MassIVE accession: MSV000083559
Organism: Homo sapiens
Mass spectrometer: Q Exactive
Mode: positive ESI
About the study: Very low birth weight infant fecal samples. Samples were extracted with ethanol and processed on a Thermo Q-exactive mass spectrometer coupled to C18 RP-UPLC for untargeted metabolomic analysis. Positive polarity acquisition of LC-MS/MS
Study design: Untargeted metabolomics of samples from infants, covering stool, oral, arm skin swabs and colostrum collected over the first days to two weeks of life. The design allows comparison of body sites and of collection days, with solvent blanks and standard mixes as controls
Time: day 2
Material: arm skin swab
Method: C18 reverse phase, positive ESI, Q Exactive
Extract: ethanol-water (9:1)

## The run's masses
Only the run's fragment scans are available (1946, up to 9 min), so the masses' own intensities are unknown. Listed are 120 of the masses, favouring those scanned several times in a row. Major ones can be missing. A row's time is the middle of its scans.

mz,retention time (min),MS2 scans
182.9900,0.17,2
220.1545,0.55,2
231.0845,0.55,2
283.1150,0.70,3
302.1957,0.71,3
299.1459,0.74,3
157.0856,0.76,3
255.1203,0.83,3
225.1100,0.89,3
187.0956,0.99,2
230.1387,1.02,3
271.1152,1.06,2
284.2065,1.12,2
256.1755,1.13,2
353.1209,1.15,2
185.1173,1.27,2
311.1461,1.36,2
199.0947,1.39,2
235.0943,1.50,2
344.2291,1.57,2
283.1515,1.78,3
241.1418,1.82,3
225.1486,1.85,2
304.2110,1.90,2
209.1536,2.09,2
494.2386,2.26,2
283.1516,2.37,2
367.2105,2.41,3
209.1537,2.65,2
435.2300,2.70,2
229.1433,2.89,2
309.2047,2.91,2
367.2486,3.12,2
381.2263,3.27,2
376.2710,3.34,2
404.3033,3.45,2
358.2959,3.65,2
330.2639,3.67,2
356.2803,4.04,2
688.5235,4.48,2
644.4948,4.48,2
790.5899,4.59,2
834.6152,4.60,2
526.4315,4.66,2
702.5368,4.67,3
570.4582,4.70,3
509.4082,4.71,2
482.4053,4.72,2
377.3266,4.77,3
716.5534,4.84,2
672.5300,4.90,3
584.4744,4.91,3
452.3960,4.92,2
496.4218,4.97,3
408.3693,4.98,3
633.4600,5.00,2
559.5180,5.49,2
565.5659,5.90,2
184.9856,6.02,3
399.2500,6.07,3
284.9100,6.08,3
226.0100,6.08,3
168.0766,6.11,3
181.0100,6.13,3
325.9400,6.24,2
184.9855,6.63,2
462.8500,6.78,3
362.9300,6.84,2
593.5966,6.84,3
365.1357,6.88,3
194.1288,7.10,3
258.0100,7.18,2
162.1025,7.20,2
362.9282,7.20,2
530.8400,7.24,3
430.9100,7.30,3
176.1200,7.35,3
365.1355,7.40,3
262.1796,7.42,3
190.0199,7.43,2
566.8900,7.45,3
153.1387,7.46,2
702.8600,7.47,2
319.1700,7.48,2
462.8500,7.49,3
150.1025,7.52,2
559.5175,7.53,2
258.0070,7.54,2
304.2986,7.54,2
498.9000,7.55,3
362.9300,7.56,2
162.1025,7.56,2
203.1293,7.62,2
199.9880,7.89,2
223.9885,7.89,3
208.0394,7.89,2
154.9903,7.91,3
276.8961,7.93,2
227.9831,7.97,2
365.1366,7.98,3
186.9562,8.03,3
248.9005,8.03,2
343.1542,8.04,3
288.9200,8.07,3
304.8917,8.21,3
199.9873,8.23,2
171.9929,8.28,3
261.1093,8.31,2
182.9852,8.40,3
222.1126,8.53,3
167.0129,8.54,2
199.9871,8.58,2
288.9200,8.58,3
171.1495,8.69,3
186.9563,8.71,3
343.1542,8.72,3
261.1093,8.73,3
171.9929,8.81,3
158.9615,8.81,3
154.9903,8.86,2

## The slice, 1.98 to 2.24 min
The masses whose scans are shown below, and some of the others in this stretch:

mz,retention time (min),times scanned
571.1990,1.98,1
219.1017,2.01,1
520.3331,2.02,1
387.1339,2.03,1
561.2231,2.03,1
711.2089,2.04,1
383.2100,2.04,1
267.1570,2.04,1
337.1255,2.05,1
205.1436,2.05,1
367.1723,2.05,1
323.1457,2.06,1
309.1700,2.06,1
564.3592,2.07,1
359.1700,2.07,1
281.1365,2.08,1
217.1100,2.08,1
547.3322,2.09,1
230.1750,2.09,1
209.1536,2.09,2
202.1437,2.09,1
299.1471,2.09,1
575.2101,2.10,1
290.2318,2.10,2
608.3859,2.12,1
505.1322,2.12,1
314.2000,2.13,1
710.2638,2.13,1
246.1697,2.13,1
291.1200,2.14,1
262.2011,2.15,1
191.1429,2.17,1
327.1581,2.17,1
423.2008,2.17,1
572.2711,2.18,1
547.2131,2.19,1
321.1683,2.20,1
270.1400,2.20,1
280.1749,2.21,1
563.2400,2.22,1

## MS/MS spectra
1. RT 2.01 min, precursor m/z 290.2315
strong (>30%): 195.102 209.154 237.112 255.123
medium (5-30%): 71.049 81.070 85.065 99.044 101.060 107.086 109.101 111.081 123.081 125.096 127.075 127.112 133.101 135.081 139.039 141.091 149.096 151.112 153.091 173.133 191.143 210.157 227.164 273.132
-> Tentative composition C15H32NO4+.
Assigned peaks:
71.049: C4H7O+
81.070: C6H9+
85.065: C5H9O+
99.044: C5H7O2+
101.060: C5H9O2+
107.086: C8H11+
109.101: C8H13+
111.081: C7H11O+
123.081: C8H11O+
125.096: C8H13O+
127.075: C7H11O2+
127.112: C8H15O+
133.101: C10H13+
135.081: C9H11O+
141.091: C8H13O2+
149.096: C10H13O+
151.112: C10H15O+
153.091: C9H13O2+
173.133: C13H17+
191.143: C13H19O+
209.154: C13H21O2+
227.164: C13H23O3+

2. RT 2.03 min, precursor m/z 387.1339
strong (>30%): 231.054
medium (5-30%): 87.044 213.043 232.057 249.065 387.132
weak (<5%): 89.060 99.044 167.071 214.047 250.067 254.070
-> Low-mass fragments fit 87.044 C4H7O2+. Ranked ion formulas (unconfirmed): C15H23N4O6S+, score 0.10.

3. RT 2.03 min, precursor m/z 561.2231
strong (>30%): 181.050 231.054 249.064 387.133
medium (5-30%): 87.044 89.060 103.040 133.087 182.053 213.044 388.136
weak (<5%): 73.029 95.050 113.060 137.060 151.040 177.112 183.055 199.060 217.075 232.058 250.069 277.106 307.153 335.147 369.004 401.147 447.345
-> Low-mass fragments fit 133.087 C6H13O3+, 103.040 C4H7O3+, 89.060 C4H9O2+, 87.044 C4H7O2+.

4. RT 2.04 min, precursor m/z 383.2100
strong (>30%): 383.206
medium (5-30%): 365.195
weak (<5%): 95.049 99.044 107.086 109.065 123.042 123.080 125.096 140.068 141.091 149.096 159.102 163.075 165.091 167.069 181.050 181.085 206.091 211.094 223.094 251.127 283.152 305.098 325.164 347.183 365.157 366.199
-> Low-mass fragments fit 159.102 C8H15O3+, 125.096 C8H13O+, 107.086 C8H11+, 95.049 C6H7O+.

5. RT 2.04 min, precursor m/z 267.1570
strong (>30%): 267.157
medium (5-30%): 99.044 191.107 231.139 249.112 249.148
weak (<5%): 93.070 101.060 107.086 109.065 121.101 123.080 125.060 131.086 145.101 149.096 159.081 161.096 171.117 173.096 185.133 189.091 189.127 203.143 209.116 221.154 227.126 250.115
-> Tentative composition C13H24NaO4+. A better scan would help confirm this.

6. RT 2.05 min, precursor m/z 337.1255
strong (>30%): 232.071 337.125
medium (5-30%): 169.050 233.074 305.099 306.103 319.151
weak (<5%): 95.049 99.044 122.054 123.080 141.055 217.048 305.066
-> Likely formula C15H22O7 ([M+Na]+, ion C15H22NaO7+).
Assigned peaks:
169.050: C8H9O4+
232.071: C11H13NaO4+•
305.099: C14H18NaO6+ (loss of CH4O)
337.125: C15H22NaO7+ precursor
Possible structures for C15H22O7 [M+Na]+ (probability):
COc1cc(C=CCO)cc(OC)c1OC(CO)C(O)CO (in silico), p=0.22
other, p=0.78

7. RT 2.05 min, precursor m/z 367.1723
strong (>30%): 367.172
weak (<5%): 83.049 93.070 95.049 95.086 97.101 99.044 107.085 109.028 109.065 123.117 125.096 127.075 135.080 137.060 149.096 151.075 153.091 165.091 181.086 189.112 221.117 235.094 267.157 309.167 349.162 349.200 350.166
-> Mass differences fit H2O to 349.162. Ranked ion formulas (unconfirmed): C17H28NaO7+, score 0.62. The first would be C17H28O7 as [M+Na]+. If C17H28NaO7+: fragments: 349.162 C17H26NaO6+, 309.167 C15H26NaO5+, 267.157 C13H24NaO4+, 235.094 C11H16NaO4+, 221.117 C13H17O3+, 189.112 C9H17O4+, 181.086 C10H13O3+, 165.091 C10H13O2+, 153.091 C9H13O2+, 151.075 C9H11O2+, 149.096 C10H13O+, 137.060 C8H9O2+, 135.080 C9H11O+, 127.075 C7H11O2+, 125.096 C8H13O+, 123.117 C9H15+, 109.065 C7H9O+, 109.028 C6H5O2+, 107.085 C8H11+, 99.044 C5H7O2+, 97.101 C7H13+, 95.086 C7H11+, 95.049 C6H7O+, 93.070 C7H9+, 83.049 C5H7O+.

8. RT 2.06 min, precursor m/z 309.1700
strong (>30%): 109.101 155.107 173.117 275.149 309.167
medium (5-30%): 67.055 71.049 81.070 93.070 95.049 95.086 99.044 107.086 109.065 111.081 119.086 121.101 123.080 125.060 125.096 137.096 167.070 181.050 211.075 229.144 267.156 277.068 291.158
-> Tentative composition C15H26NaO5+.
Assigned peaks:
67.055: C5H7+
71.049: C4H7O+
81.070: C6H9+
93.070: C7H9+
95.049: C6H7O+
95.086: C7H11+
99.044: C5H7O2+
107.086: C8H11+
109.065: C7H9O+
109.101: C8H13+
111.081: C7H11O+
119.086: C9H11+
121.101: C9H13+
123.080: C8H11O+
125.060: C7H9O2+
125.096: C8H13O+
137.096: C9H13O+
155.107: C9H15O2+
167.070: C9H11O3+
173.117: C9H17O3+
229.144: C12H21O4+ (loss of C3H5NaO)
267.156: C13H24NaO4+ (loss of C2H2O)
291.158: C15H24NaO4+ (loss of H2O)
309.167: C15H26NaO5+ precursor

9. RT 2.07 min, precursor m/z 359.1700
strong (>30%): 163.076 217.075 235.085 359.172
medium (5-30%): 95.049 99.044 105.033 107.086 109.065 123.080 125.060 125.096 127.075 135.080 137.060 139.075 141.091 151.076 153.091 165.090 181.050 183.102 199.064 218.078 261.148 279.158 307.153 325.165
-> Low-mass fragments fit 125.096 C8H13O+, 107.086 C8H11+.

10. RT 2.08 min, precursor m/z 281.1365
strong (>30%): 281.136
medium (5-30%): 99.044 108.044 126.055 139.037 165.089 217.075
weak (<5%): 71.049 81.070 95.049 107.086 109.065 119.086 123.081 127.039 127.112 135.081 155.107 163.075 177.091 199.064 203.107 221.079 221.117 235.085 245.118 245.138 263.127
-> Mass differences fit H2O to 263.127. Low-mass fragments fit 119.086 C9H11+, 107.086 C8H11+, 81.070 C6H9+, 71.049 C4H7O+.

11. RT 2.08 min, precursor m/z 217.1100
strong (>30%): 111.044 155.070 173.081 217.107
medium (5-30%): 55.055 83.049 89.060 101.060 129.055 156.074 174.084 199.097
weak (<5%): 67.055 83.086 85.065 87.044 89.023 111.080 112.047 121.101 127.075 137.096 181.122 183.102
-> Low-mass fragments fit 55.055 C4H7+.

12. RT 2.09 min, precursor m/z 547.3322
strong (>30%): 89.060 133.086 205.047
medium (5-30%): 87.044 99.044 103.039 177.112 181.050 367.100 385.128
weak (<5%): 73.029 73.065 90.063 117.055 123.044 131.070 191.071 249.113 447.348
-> Likely dodecaethylene glycol, OCCOCCOCCOCCOCCOCCOCCOCCOCCOCCOCCOCCO (C24H50O13, [M+H]+).
Assigned peaks:
73.029: C3H5O2+
87.044: C4H7O2+
89.060: C4H9O2+
99.044: C5H7O2+
103.039: C4H7O3+
133.086: C6H13O3+
177.112: C8H17O4+
181.050: C9H9O4+
Possible structures for C24H50O13 [M+H]+ (probability):
dodecaethylene glycol, OCCOCCOCCOCCOCCOCCOCCOCCOCCOCCOCCOCCO, p=0.78
other, p=0.22

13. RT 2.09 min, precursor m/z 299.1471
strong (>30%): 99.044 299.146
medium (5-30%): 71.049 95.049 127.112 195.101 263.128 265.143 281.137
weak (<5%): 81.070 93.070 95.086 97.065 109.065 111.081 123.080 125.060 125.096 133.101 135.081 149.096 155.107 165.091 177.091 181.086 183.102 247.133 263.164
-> Mass differences fit H2O to 281.137. Low-mass fragments fit 133.101 C10H13+, 95.086 C7H11+, 93.070 C7H9+, 81.070 C6H9+, 71.049 C4H7O+. Ranked ion formulas (unconfirmed): C13H24NaO6+, score 0.18. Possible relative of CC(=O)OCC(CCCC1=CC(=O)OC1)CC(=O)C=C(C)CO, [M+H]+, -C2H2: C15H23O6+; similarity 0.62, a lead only.

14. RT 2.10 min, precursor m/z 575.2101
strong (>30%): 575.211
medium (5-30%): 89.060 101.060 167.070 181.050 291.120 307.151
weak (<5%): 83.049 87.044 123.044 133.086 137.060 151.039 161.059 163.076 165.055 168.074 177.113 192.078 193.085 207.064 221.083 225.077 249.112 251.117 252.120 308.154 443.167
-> Likely Lyoniside, COc1cc(C2c3c(cc(OC)c(O)c3OC)CC(CO)C2COC2OCC(O)C(O)C2O)cc(OC)c1O or a close isomer (C27H36O12, [M+Na]+).
Assigned peaks:
83.049: C5H7O+
87.044: C4H7O2+
89.060: C4H9O2+
101.060: C5H9O2+
123.044: C7H7O2+
133.086: C6H13O3+
137.060: C8H9O2+
151.039: C8H7O3+
161.059: C10H9O2+
163.076: C10H11O2+
165.055: C9H9O3+
167.070: C9H11O3+
177.113: C8H17O4+
181.050: C9H9O4+
193.085: C11H13O3+
225.077: C11H13O5+
249.112: C14H17O4+
291.120: C14H20NaO5+
307.151: C15H24NaO5+
443.167: C22H28NaO8+
575.211: C27H36NaO12+ precursor
Possible structures for C27H36O12 [M+Na]+ (probability):
Lyoniside, COc1cc(C2c3c(cc(OC)c(O)c3OC)CC(CO)C2COC2OCC(O)C(O)C2O)cc(OC)c1O, p=0.35
other, p=0.65

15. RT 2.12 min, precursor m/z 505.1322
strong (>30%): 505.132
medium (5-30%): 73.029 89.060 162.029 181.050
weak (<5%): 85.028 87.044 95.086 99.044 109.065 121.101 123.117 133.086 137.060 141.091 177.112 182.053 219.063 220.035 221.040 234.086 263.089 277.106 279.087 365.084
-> Tentatively 4-Hydroxy-2-methoxyphenol 1-O-(6-O-syringoyl)glucoside, COc1cc(O)ccc1OC1OC(COC(=O)c2cc(OC)c(O)c(OC)c2)C(O)C(O)C1O or a related isomer (C22H26O12, [M+Na]+).
Assigned peaks:
73.029: C3H5O2+
85.028: C4H5O2+
87.044: C4H7O2+
89.060: C4H9O2+
95.086: C7H11+
99.044: C5H7O2+
109.065: C7H9O+
121.101: C9H13+
123.117: C9H15+
133.086: C6H13O3+
137.060: C8H9O2+
141.091: C8H13O2+
162.029: C7H7NaO3+•
177.112: C8H17O4+
181.050: C9H9O4+
219.063: C10H12NaO4+
220.035: C9H9NaO5+•
234.086: C11H15NaO4+•
263.089: C12H16NaO5+
279.087: C14H15O6+
365.084: C15H18NaO9+
505.132: C22H26NaO12+ precursor
Possible structures for C22H26O12 [M+Na]+ (probability):
4-Hydroxy-2-methoxyphenol 1-O-(6-O-syringoyl)glucoside, COc1cc(O)ccc1OC1OC(COC(=O)c2cc(OC)c(O)c(OC)c2)C(O)C(O)C1O, p=0.18
COc1cc(OC2OC(COC(=O)c3cc(OC)c(O)c(OC)c3)C(O)C(O)C2O)ccc1O, p=0.12
other, p=0.70

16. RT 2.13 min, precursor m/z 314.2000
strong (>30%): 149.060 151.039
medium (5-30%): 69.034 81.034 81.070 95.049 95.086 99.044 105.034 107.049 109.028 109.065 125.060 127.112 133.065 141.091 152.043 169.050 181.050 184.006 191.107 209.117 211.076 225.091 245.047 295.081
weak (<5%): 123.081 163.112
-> Low-mass fragments fit 95.086 C7H11+, 81.070 C6H9+, 81.034 C5H5O+, 69.034 C4H5O+.

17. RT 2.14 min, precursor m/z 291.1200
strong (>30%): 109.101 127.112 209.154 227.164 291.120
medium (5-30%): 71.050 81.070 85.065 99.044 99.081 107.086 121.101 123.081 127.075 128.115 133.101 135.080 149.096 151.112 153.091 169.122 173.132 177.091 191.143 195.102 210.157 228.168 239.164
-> Likely formula C14H20O5 ([M+Na]+, ion C14H20NaO5+).
Assigned peaks:
71.050: C4H7O+
81.070: C6H9+
85.065: C5H9O+
99.044: C5H7O2+
99.081: C6H11O+
107.086: C8H11+
109.101: C8H13+
121.101: C9H13+
123.081: C8H11O+
127.075: C7H11O2+
127.112: C8H15O+
133.101: C10H13+
135.080: C9H11O+
149.096: C10H13O+
151.112: C10H15O+
153.091: C9H13O2+
169.122: C10H17O2+
173.132: C13H17+
177.091: C11H13O2+
195.102: C11H15O3+ (loss of C3H5NaO2)
291.120: C14H20NaO5+ precursor

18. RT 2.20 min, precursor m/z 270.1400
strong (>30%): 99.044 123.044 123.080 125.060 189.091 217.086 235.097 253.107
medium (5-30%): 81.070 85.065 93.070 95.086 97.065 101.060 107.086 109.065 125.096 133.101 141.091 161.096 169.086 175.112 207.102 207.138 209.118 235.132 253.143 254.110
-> Not annotated.

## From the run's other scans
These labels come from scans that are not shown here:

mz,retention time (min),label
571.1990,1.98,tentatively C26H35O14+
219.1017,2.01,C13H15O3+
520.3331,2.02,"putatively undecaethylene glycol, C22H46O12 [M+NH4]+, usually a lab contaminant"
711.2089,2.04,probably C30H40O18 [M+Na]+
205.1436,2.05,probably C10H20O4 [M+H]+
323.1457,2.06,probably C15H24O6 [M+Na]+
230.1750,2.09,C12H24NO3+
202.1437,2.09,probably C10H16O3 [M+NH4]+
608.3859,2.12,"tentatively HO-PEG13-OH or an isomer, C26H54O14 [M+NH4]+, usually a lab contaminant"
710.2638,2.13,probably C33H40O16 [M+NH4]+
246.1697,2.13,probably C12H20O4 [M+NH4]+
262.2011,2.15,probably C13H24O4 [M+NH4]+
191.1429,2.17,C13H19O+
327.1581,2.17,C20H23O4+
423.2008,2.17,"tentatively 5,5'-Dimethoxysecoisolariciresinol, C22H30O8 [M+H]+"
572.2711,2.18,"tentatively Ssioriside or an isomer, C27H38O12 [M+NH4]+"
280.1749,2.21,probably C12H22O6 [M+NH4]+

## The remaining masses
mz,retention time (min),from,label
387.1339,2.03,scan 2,unlabelled
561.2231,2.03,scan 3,unlabelled
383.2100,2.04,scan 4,unlabelled
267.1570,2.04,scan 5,tentatively C13H24NaO4+
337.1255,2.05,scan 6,probably C15H22O7 [M+Na]+
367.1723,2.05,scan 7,unlabelled
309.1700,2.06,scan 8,tentatively C15H26NaO5+
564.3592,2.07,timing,"probably [M+NH4]+ of the molecule that gives 547.3322 (likely dodecaethylene glycol), usually a lab contaminant"
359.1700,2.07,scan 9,unlabelled
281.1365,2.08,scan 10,unlabelled
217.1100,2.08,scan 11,unlabelled
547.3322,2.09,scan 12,"likely dodecaethylene glycol, C24H50O13 [M+H]+, usually a lab contaminant"
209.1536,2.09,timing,probably [M+H-2H2O]+ of the molecule that gives 262.2011 (C13H24O4)
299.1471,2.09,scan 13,unlabelled
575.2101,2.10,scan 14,"likely Lyoniside or an isomer, C27H36O12 [M+Na]+"
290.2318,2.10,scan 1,tentatively C15H32NO4+
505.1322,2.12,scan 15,"tentatively 4-Hydroxy-2-methoxyphenol 1-O-(6-O-syringoyl)glucoside or an isomer, C22H26O12 [M+Na]+"
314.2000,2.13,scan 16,unlabelled
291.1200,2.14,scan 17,probably C14H20O5 [M+Na]+
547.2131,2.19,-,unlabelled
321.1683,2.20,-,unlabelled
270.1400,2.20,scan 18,unlabelled
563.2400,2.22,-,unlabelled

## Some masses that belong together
- At 2.09 min, 2 masses probably come from one molecule, likely dodecaethylene glycol (C24H50O13), usually a lab contaminant: 547.3322 [M+H]+ and 564.3592 [M+NH4]+.
- At 2.15 min, 2 masses probably come from one molecule, C13H24O4: 262.2011 [M+NH4]+ and 209.1536 [M+H-2H2O]+.